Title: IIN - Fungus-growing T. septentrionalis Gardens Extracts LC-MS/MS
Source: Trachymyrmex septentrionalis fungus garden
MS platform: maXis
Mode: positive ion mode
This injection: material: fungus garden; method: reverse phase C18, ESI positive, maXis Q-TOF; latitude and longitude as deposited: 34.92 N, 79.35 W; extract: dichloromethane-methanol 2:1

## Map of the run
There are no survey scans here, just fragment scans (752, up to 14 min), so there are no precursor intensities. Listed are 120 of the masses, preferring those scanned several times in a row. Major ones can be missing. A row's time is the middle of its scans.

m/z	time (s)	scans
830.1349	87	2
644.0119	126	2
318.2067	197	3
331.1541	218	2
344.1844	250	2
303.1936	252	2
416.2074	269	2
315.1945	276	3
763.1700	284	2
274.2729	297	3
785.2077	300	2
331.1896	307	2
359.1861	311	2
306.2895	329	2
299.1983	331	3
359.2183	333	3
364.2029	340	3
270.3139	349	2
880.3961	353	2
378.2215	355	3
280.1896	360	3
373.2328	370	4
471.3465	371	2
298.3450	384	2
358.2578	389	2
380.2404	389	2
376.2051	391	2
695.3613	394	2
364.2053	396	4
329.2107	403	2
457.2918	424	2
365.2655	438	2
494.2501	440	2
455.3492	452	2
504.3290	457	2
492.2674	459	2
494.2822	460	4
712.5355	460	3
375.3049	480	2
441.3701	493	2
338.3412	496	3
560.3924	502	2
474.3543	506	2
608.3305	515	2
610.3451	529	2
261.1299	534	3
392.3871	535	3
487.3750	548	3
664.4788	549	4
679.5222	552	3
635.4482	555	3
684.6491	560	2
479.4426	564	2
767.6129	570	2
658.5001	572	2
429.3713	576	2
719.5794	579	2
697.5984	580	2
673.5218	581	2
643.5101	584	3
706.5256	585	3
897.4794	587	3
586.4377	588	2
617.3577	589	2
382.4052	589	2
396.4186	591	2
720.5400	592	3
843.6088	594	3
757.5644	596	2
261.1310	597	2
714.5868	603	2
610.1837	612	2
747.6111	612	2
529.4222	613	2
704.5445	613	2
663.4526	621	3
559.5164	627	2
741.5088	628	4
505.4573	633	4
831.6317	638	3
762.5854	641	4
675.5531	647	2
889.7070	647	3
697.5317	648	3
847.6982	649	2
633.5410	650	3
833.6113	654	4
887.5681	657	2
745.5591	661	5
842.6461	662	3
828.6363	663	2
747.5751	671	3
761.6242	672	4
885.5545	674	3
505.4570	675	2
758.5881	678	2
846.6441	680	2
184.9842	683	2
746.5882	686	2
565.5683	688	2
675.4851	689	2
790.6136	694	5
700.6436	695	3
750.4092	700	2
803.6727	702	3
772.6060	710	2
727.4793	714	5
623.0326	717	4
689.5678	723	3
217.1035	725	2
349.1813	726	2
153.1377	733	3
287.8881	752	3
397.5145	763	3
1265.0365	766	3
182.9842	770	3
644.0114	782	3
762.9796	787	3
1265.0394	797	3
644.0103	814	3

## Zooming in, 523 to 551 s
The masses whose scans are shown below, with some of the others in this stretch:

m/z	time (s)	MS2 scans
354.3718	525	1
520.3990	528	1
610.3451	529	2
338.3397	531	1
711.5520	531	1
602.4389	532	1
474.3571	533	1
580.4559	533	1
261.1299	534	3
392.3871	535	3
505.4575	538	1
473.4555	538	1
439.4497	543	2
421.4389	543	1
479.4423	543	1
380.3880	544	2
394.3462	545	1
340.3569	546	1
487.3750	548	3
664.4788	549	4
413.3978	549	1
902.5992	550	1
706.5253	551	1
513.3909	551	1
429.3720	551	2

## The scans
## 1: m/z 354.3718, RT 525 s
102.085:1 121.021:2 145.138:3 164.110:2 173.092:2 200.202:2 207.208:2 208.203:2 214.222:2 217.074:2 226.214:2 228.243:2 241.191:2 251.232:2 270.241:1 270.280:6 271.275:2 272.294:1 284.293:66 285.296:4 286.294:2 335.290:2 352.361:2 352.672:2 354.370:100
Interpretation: Formula candidates: C23H48NO+, score 0.47.

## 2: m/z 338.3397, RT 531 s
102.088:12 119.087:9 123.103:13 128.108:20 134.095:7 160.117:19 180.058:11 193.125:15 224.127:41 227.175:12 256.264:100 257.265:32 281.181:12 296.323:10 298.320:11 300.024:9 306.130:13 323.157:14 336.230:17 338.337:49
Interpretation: The ion is C22H44NO+. A better scan would help confirm this. Some main peaks are unassigned, so the spectrum may be mixed.

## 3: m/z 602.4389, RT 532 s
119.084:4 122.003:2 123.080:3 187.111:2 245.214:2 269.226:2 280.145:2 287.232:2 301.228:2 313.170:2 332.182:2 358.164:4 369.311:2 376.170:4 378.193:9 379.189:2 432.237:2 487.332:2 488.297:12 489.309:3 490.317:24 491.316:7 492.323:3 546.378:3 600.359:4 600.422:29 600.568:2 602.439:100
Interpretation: Best ion formula, uncertain: C34H61NNaO6+. A better scan would help confirm this.

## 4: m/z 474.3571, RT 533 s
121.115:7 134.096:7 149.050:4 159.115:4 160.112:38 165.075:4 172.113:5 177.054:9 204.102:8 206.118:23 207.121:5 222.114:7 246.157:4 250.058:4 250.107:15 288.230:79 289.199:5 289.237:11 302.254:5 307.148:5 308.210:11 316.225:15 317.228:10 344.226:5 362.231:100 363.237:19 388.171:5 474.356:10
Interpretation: Best ion formula, uncertain: C29H48NO4+.
Fragment ions: 134.096: C9H12N+; 160.112: C11H14N+; 172.113: C12H14N+; 177.054: C10H9O3+; 204.102: C12H14NO2+; 206.118: C12H16NO2+; 222.114: C12H16NO3+; 250.107: C13H16NO4+; 289.237: C16H33O4+ loss of C13H15N; 316.225: C20H30NO2+ loss of C9H18O2; 362.231: C21H32NO4+ loss of C8H16; 474.356: C29H48NO4+ (precursor)

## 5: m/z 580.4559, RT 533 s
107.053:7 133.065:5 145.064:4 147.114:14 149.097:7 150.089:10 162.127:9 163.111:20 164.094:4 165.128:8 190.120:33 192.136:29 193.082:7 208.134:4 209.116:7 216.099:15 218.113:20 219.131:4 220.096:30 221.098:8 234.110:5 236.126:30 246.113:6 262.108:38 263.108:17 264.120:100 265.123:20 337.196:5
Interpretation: Best ion formula, uncertain: C34H62NO6+. This ion alone may not settle the call.
Fragment ions: 133.065: C9H9O+; 145.064: C10H9O+; 162.127: C11H16N+; 163.111: C11H15O+; 165.128: C11H17O+; 209.116: C12H17O3+; 220.096: C12H14NO3+; 236.126: C13H18NO3+; 246.113: C14H16NO3+; 262.108: C14H16NO4+

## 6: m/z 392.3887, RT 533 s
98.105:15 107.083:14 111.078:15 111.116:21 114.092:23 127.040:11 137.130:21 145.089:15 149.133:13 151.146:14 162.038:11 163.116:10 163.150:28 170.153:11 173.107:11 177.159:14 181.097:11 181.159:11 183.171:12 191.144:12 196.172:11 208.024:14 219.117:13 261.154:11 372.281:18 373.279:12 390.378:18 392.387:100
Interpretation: Best ion formula, uncertain: C26H50NO+. A better scan would help confirm this. Some main peaks are unassigned, so the spectrum may be mixed.

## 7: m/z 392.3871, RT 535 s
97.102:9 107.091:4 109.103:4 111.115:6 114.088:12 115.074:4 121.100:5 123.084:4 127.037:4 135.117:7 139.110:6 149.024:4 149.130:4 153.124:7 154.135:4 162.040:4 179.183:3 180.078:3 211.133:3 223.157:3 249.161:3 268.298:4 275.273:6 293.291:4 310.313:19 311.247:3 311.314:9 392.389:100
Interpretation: The ion is C26H50NO+. A better scan would help confirm this.

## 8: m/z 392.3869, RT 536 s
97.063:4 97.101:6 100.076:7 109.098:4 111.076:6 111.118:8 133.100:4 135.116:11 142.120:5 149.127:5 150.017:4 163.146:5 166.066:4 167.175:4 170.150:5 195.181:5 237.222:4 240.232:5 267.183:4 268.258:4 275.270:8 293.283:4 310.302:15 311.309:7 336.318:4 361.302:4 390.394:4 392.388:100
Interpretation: The ion is C26H50NO+. A better scan would help confirm this.

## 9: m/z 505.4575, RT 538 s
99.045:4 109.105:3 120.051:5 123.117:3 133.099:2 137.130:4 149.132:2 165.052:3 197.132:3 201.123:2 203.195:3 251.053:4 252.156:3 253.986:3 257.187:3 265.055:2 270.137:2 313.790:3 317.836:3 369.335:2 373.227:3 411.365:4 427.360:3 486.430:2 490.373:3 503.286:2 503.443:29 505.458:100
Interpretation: By mass alone: 123.117 C9H15+, 99.045 C5H7O2+.

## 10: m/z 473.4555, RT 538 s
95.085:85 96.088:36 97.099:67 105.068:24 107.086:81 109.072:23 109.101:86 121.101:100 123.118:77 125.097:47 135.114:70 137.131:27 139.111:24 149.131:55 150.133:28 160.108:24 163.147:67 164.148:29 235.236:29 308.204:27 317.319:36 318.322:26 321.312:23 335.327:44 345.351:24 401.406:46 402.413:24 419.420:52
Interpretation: Ion C29H61O4+, likely [M+H]+ of C29H60O4; structure open. Some main peaks are unassigned, so the spectrum may be mixed.

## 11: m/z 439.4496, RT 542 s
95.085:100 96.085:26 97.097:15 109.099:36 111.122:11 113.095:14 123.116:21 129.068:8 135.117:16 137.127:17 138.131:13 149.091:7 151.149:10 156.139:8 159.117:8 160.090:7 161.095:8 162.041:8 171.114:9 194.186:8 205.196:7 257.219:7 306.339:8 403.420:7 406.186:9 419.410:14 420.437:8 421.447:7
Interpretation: By mass alone: 159.117 C12H15+, 151.149 C11H19+, 149.091 C5H13N2O3+, 135.117 C10H15+.

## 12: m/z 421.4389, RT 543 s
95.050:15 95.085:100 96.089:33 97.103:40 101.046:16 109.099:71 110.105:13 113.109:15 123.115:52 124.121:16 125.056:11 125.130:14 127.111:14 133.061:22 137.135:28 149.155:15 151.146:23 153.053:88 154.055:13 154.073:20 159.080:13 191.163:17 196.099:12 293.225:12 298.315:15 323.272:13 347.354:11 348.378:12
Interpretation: By mass alone: 113.109 C6H13N2+, 95.085 C7H11+, 95.050 C6H7O+.

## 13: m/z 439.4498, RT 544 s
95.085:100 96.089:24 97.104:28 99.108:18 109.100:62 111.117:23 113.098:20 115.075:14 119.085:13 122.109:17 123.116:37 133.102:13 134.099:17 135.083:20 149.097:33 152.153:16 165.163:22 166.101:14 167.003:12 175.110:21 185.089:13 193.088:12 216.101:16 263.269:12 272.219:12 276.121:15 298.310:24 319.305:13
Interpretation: Formula candidates: C29H59O2+, score 0.52. The first would be C29H58O2 as [M+H]+. If C29H59O2+: assigned ions: 165.163 C12H21+, 123.116 C9H15+, 115.075 C6H11O2+, 111.117 C8H15+, 109.100 C8H13+, 95.085 C7H11+.

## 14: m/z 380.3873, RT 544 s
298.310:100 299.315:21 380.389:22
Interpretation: Ion C25H50NO+, likely [M+H]+ of C25H49NO; structure open.
Fragment ions: 298.310: C19H40NO+ loss of C6H10; 380.389: C25H50NO+ (precursor)

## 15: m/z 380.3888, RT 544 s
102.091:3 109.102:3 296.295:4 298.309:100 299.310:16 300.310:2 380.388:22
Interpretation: Ion C25H50NO+, likely [M+H]+ of C25H49NO; structure open.
Fragment ions: 296.295: C19H38NO+ loss of C6H12; 298.309: C19H40NO+ loss of C6H10; 380.388: C25H50NO+ (precursor)

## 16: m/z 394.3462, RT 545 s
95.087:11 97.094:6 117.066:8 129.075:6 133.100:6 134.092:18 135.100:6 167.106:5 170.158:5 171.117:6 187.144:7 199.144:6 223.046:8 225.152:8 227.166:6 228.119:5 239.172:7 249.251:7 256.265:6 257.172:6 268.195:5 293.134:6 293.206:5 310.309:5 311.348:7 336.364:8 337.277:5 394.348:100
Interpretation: The ion is C28H44N+. A better scan would help confirm this.

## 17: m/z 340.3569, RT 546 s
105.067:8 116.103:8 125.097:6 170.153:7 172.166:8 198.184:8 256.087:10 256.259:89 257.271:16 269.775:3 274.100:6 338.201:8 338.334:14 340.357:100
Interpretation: Best ion formula, uncertain: C22H46NO+. A better scan would help confirm this.

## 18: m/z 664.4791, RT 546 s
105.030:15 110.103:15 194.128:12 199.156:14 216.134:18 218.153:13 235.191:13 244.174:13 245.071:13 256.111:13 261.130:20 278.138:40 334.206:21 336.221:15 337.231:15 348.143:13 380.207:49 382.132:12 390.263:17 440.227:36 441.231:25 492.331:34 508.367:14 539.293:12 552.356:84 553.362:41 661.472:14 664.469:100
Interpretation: Formula candidates: C35H70NO8S+, score 0.10.

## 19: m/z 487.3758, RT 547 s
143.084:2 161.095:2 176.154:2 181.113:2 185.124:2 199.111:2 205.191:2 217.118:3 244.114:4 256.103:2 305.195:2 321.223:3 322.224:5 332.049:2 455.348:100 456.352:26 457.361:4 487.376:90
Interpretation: Formula candidates: C26H51N2O6+, score 0.20. Precursor loses CH4O to 455.348.

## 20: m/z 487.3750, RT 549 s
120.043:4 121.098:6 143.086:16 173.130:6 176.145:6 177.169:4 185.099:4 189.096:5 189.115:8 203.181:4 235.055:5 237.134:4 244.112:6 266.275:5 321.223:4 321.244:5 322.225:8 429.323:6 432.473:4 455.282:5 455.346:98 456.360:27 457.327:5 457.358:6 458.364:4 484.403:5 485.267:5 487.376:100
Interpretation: Precursor loses CH4O to 455.346. By mass alone: 143.086 C11H11+.

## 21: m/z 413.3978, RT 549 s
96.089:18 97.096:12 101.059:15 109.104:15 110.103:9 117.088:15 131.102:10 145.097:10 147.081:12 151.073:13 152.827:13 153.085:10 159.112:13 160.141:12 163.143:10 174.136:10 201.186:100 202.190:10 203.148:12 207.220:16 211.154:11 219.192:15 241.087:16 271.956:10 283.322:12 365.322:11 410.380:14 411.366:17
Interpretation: Best ion formula, uncertain: C26H53O3+. Some main peaks are unassigned, so the spectrum may be mixed.

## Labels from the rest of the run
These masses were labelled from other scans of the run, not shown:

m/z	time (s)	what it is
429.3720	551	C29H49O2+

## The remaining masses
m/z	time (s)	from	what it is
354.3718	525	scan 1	no label
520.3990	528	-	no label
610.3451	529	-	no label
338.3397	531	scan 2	probably C22H44NO+ (the spectrum may be mixed)
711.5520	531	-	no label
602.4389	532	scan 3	tentatively C34H61NNaO6+
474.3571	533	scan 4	tentatively C29H48NO4+
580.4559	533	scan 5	tentatively C34H62NO6+
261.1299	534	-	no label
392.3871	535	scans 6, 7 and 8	tentatively C26H50NO+ (the spectrum may be mixed)
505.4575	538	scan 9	no label
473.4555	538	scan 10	probably C29H60O4 [M+H]+ (the spectrum may be mixed)
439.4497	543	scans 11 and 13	no label
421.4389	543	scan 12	no label
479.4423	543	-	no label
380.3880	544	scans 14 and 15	probably C25H49NO [M+H]+
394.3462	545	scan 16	probably C28H44N+
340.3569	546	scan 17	tentatively C22H46NO+
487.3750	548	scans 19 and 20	no label
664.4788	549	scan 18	no label
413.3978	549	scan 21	tentatively C26H53O3+ (the spectrum may be mixed)
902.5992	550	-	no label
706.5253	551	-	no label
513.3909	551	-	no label